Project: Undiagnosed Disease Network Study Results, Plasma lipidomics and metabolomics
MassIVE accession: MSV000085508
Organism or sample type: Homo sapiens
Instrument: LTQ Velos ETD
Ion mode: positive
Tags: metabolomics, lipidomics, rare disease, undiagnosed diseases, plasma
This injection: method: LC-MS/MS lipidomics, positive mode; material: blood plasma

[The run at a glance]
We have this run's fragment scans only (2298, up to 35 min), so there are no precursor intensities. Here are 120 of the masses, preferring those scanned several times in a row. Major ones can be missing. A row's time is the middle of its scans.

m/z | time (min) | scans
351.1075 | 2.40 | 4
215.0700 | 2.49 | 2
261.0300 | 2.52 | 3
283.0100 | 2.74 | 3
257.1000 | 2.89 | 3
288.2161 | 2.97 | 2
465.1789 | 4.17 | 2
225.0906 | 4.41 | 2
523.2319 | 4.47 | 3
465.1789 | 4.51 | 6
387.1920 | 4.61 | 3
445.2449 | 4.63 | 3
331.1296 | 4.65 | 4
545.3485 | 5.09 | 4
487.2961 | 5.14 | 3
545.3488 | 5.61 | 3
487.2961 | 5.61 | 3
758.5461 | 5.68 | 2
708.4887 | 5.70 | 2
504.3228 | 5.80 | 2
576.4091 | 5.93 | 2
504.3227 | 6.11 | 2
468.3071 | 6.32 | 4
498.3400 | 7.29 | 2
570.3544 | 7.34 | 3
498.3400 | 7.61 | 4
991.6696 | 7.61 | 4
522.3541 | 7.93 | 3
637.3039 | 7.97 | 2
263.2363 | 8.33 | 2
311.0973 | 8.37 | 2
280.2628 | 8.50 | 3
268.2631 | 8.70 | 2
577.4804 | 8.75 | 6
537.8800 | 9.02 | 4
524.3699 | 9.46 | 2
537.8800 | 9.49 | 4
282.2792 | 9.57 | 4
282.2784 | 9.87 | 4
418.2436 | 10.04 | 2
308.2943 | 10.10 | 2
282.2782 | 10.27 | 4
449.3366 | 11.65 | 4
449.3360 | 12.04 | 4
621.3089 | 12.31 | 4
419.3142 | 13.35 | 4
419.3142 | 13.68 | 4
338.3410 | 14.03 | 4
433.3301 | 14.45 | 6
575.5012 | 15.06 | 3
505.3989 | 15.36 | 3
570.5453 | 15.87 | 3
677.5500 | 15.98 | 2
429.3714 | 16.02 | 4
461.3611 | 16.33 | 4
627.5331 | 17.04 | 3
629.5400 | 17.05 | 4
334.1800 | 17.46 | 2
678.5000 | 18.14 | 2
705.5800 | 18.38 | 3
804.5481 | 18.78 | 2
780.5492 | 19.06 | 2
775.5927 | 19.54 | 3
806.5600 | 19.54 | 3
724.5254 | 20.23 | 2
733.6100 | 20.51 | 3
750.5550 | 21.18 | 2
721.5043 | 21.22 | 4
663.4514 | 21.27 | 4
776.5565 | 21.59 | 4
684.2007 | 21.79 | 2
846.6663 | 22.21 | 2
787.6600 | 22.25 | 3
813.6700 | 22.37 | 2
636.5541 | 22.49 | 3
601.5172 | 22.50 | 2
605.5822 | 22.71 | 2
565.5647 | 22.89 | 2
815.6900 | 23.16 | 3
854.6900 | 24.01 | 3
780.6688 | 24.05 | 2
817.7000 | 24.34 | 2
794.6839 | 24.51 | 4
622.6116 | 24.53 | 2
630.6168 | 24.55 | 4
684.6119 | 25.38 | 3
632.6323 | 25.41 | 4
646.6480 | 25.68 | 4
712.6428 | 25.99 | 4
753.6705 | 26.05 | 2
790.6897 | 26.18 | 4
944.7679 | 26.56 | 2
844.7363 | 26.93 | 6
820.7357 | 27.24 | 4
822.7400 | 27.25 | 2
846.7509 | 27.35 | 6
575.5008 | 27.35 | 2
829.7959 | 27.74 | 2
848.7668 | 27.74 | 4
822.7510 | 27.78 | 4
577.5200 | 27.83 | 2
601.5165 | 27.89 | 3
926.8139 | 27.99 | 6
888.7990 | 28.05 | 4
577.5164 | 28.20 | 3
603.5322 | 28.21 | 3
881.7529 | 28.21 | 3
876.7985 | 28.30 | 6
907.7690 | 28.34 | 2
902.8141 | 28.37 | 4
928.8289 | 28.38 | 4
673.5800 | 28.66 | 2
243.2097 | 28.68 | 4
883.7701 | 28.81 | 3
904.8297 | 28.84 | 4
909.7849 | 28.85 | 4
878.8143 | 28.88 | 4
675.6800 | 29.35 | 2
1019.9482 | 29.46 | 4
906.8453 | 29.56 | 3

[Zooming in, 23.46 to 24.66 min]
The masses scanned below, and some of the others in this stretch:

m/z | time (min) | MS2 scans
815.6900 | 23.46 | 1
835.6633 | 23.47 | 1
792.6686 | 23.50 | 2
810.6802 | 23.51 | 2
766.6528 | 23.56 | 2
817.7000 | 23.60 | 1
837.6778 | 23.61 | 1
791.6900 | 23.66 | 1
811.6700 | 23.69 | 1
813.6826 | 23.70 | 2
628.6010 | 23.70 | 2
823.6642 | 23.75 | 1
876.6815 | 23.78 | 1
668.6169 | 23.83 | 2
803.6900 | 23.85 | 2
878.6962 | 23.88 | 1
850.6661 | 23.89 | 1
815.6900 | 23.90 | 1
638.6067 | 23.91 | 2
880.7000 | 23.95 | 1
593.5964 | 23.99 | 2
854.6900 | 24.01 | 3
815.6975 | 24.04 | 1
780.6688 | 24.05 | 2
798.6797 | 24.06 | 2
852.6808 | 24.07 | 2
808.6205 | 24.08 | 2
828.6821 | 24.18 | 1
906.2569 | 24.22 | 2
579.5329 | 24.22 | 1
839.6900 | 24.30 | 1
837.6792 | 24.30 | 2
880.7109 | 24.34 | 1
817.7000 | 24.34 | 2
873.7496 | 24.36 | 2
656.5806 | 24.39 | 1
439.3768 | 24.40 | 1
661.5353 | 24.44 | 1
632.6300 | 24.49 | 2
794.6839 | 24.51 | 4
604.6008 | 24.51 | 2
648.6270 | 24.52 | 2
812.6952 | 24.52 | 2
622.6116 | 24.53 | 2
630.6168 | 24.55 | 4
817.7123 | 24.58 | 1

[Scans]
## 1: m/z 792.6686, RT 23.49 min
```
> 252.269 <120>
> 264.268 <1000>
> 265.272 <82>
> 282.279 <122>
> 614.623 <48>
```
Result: Likely the lipid HexCer 42:2;O2 (C48H91NO8, [M+H-H2O]+).
Peak assignments:
m/z 252.269 C17H34N+
m/z 264.268 C18H34N+
m/z 282.279 C18H36NO+
m/z 614.623 C42H80NO+

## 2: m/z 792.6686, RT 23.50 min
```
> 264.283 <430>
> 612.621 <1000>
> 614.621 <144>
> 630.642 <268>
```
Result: A weak lead: HexCer 42:2;O2, C48H91NO8, [M+H-H2O]+.
Peak assignments:
m/z 612.621 C43H80O+•
m/z 614.621 C42H80NO+

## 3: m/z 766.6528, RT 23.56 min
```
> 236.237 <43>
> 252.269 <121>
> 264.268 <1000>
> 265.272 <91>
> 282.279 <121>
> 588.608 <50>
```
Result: Ion C46H88NO7+, likely [M+H-H2O]+ of C46H89NO8; structure open.
Peak assignments:
m/z 236.237 C16H30N+
m/z 252.269 C17H34N+
m/z 264.268 C18H34N+
m/z 282.279 C18H36NO+
m/z 588.608 C40H78NO+

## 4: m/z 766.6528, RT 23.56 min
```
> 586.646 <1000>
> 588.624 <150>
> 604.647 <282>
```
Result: The ion is C46H88NO7+. A better scan would help confirm this.

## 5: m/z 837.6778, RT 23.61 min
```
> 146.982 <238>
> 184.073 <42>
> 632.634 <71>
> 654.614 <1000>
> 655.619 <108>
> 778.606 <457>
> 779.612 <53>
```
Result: Ion C47H95N2NaO6P+, likely [M+Na]+ of C47H95N2O6P; structure open. Class: Sphingolipids.
Peak assignments:
m/z 146.982 C2H5NaO4P+
m/z 632.634 C42H82NO2+
m/z 654.614 C42H81NNaO2+
m/z 778.606 C44H86NNaO6P+ loss of C3H9N

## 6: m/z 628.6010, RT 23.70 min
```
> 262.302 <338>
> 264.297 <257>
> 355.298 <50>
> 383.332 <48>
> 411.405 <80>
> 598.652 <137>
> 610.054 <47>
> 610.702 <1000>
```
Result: The ion is C42H78NO2+. A better scan would help confirm this. Much of the strong signal is not assigned to this ion.

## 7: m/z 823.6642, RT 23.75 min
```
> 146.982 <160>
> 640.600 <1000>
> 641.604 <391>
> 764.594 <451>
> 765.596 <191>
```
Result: Ion C46H93N2NaO6P+, likely [M+Na]+ of C46H93N2O6P; structure open.
Peak assignments:
m/z 146.982 C2H5NaO4P+
m/z 764.594 C43H84NNaO6P+ loss of C3H9N

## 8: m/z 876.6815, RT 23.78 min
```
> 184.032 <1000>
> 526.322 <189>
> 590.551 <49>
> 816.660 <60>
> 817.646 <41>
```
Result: Ion formula probably C52H95NO7P+. A better scan would help confirm this.

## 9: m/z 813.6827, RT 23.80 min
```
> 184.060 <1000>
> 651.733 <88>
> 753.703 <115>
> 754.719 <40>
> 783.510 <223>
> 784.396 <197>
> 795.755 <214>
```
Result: Ion formula probably C47H94N2O6P+. A better scan would help confirm this.

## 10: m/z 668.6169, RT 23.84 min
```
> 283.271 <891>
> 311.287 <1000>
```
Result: Ion formula probably C41H82NO5+. Much of the strong signal is not assigned to this ion.

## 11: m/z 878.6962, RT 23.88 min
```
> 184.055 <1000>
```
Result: Ion formula probably C52H97NO7P+. A better scan would help confirm this. Much of the strong signal is not assigned to this ion.

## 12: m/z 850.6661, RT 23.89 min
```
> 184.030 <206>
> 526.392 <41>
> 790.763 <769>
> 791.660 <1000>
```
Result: Ion formula probably C50H93NO7P+. A better scan would help confirm this.

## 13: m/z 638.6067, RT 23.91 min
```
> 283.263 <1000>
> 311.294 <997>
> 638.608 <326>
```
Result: Ion formula probably C40H80NO4+.
Peak assignments:
m/z 283.263 C18H35O2+
m/z 311.294 C20H39O2+
m/z 638.608 C40H80NO4+ precursor

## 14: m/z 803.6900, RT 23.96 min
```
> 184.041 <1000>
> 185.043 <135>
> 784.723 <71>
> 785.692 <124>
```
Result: Ion formula probably C46H94N2O6P+. What was isolated is the M+2 isotope of that ion.

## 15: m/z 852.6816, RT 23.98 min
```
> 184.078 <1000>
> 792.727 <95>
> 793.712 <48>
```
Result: Ion formula probably C50H95NO7P+. A better scan would help confirm this. Much of the strong signal is not assigned to this ion.

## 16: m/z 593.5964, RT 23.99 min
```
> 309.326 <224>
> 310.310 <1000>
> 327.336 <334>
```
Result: Likely CCCCCCCCCCCCCCCCCC(=O)NCCNC(=O)CCCCCCCCCCCCCCCCC or a close isomer (C38H76N2O2, [M+H]+).
Peak assignments:
m/z 309.326 C20H41N2+
m/z 310.310 C20H40NO+
m/z 327.336 C20H43N2O+

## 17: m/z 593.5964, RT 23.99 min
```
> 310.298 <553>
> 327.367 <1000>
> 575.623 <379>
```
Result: The ion is C38H77N2O2+. A better scan would help confirm this. Much of the strong signal is not assigned to this ion.

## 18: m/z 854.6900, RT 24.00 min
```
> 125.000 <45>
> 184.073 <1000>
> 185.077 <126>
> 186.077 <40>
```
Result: Likely the lipid PC O-42:4 (C50H94NO7P, [M+H]+). What was isolated is the M+2 isotope of that ion.

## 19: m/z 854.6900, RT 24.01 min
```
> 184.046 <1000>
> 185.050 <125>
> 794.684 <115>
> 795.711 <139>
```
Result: Ion formula probably C50H95NO7P+. What was isolated is the M+2 isotope of that ion.

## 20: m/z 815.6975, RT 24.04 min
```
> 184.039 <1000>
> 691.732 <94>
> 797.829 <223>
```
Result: The ion is C47H96N2O6P+.

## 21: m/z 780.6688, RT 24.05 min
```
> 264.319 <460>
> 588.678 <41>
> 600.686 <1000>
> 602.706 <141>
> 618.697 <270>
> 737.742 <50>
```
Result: The ion is C47H90NO7+. A better scan would help confirm this. Much of the strong signal is not assigned to this ion.

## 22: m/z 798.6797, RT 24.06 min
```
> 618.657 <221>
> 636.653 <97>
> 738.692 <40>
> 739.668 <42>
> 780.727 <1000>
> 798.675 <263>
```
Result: The ion is C47H92NO8+. A better scan would help confirm this. Much of the strong signal is not assigned to this ion.

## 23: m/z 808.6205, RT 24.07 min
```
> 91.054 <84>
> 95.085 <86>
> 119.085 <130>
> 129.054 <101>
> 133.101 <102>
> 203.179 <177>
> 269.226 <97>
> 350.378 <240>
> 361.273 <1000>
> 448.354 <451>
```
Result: The ion is C47H87NO7P+.
Peak assignments:
m/z 91.054 C7H7+
m/z 95.085 C7H11+
m/z 119.085 C9H11+
m/z 129.054 C6H9O3+
m/z 133.101 C10H13+
m/z 203.179 C15H23+
m/z 269.226 C20H29+
m/z 350.378 C24H48N+
m/z 361.273 C23H37O3+
m/z 448.354 C24H51NO4P+

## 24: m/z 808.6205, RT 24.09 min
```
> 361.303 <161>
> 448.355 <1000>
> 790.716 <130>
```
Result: The ion is C47H87NO7P+. Class: Glycerophospholipids. A better scan would help confirm this.
Peak assignments:
m/z 448.355 C24H51NO4P+

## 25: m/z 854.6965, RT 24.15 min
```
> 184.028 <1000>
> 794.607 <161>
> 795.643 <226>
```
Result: Ion formula probably C50H97NO7P+. A better scan would help confirm this.
Peak assignments:
m/z 184.028 C8H9O3P+•

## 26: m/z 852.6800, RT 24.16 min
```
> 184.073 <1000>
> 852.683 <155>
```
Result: Likely the lipid PC O-42:4 (C50H94NO7P, [M+H]+). A better scan would help confirm this.
Peak assignments:
m/z 184.073 C5H15NO4P+
m/z 852.683 C50H95NO7P+ precursor

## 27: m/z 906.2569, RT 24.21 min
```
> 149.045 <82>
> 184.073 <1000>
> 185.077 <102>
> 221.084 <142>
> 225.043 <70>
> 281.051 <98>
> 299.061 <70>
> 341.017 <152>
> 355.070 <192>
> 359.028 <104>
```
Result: Likely siloxane background ion.

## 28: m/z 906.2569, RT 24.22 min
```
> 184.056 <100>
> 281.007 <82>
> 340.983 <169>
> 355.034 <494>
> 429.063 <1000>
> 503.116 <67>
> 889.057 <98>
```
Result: Likely siloxane background ion. A better scan would help confirm this.

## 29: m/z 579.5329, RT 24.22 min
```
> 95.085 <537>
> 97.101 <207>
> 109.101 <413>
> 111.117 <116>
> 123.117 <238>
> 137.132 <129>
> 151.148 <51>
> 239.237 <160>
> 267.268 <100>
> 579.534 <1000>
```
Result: Ion formula probably C37H71O4+.
Peak assignments:
m/z 95.085 C7H11+
m/z 97.101 C7H13+
m/z 109.101 C8H13+
m/z 111.117 C8H15+
m/z 123.117 C9H15+
m/z 137.132 C10H17+
m/z 151.148 C11H19+
m/z 239.237 C16H31O+
m/z 267.268 C18H35O+
m/z 579.534 C37H71O4+ precursor

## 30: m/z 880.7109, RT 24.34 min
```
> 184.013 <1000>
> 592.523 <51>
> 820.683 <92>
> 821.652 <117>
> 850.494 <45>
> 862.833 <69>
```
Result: Ion formula probably C52H99NO7P+. A better scan would help confirm this.

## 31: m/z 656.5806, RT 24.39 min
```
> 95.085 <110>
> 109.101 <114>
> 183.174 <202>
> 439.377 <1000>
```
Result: Lipid: TG 36:0 (C39H74O6, [M+NH4]+).
Peak assignments:
m/z 95.085 C7H11+
m/z 109.101 C8H13+
m/z 183.174 C12H23O+
m/z 439.377 C27H51O4+

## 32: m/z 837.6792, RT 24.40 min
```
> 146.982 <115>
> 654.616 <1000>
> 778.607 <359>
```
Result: Likely the lipid SM 42:1;O2 (C47H95N2O6P, [M+Na]+).
Peak assignments:
m/z 146.982 C2H5NaO4P+
m/z 778.607 C44H86NNaO6P+ loss of C3H9N

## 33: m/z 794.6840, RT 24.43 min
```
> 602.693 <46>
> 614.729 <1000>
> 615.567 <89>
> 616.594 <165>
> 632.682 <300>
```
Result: The ion is C48H92NO7+. A better scan would help confirm this. Much of the strong signal is not assigned to this ion.

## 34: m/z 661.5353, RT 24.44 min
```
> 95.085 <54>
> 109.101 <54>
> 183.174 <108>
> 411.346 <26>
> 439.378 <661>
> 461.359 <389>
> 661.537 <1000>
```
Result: Elutes with scan 31, and together they fit one molecule, C39H74O6, as [M+NH4]+ there and [M+Na]+ here. That would make the ion C39H74NaO6+.
Peak assignments:
m/z 95.085 C7H11+
m/z 109.101 C8H13+
m/z 183.174 C12H23O+
m/z 411.346 C25H47O4+
m/z 439.378 C27H51O4+
m/z 461.359 C27H50NaO4+
m/z 661.537 C39H74NaO6+ precursor

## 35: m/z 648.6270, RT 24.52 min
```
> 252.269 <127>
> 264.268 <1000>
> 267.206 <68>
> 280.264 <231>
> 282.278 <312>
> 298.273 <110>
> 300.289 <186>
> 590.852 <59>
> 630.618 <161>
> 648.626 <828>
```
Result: The fragments point to ceramide: Cer 18:1;O2/24:1, C42H81NO3, [M+H]+.
Peak assignments:
m/z 252.269 C17H34N+
m/z 264.268 C18H34N+
m/z 280.264 C18H34NO+
m/z 282.278 C18H36NO+
m/z 298.273 C18H36NO2+
m/z 300.289 C18H38NO2+
m/z 630.618 C42H80NO2+ loss of H2O
m/z 648.626 C42H82NO3+ precursor

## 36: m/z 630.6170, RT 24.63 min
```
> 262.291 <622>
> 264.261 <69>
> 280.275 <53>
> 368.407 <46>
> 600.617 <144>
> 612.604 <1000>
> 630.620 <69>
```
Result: Elutes with scan 35, and together they fit one molecule, C42H81NO3, as [M+H]+ there and [M+H-H2O]+ here. The ion is then C42H80NO2+.

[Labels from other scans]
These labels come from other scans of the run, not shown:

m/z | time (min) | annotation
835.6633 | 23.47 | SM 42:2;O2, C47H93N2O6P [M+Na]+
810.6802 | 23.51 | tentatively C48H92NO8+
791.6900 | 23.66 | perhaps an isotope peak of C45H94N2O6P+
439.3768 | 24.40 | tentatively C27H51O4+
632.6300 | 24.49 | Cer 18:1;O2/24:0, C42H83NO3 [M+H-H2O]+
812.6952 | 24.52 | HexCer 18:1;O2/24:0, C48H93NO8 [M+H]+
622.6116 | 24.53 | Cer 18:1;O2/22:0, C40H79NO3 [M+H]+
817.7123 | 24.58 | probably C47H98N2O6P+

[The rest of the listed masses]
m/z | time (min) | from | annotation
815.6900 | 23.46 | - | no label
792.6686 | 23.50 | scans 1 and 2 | likely HexCer 42:2;O2, C48H91NO8 [M+H-H2O]+
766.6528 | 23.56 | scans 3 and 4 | probably C46H89NO8 [M+H-H2O]+
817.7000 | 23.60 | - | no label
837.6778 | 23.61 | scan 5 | probably C47H95N2O6P [M+Na]+
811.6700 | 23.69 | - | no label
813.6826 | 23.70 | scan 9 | tentatively C47H94N2O6P+
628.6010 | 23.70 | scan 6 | probably C42H78NO2+ (the spectrum may be mixed)
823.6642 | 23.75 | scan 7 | probably C46H93N2O6P [M+Na]+
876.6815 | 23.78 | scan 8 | tentatively C52H95NO7P+
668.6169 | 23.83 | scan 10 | tentatively C41H82NO5+ (the spectrum may be mixed)
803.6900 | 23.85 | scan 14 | perhaps an isotope peak of C46H94N2O6P+
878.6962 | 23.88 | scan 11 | tentatively C52H97NO7P+ (the spectrum may be mixed)
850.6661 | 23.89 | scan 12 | tentatively C50H93NO7P+
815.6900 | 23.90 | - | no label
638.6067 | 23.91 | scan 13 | tentatively C40H80NO4+
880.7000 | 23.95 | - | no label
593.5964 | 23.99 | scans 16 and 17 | likely CCCCCCCCCCCCCCCCCC(=O)NCCNC(=O)CCCCCCCCCCCCCCCCC or an isomer, C38H76N2O2 [M+H]+, usually a lab contaminant
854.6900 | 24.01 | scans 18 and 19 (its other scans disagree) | perhaps an isotope peak of C50H95NO7P+
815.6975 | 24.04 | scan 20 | probably C47H96N2O6P+
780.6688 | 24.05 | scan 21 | probably C47H90NO7+ (the spectrum may be mixed)
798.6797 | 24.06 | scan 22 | probably C47H92NO8+ (the spectrum may be mixed)
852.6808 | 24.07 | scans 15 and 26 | likely PC O-42:4, C50H94NO7P [M+H]+
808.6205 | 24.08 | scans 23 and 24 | C47H87NO7P+
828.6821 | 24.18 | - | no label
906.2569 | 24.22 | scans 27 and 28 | probably a siloxane background ion
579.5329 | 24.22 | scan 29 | tentatively C37H71O4+
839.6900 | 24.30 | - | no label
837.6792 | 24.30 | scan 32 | likely SM 42:1;O2, C47H95N2O6P [M+Na]+
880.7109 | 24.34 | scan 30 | tentatively C52H99NO7P+
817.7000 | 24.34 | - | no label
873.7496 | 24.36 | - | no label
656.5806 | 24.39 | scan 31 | TG 36:0, C39H74O6 [M+NH4]+
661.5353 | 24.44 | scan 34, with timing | probably [M+Na]+ of the molecule that gives 656.5806 (TG 36:0)
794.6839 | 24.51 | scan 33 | probably C48H92NO7+ (the spectrum may be mixed)
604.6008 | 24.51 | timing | probably [M+H-H2O]+ of the molecule that gives 622.6116 (Cer 18:1;O2/22:0)
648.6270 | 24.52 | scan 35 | Cer 18:1;O2/24:1, C42H81NO3 [M+H]+
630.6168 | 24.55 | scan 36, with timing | probably [M+H-H2O]+ of the molecule that gives 648.6270 (Cer 18:1;O2/24:1)

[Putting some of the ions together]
- At 24.39 min, 2 masses probably come from one molecule, TG 36:0 (C39H74O6): 656.5806 [M+NH4]+ and 661.5353 [M+Na]+.
- At 24.52 min, 2 masses probably come from one molecule, Cer 18:1;O2/24:1 (C42H81NO3): 648.6270 [M+H]+ and 630.6168 [M+H-H2O]+.
- At 24.53 min, 2 masses probably come from one molecule, Cer 18:1;O2/22:0 (C40H79NO3): 622.6116 [M+H]+ and 604.6008 [M+H-H2O]+.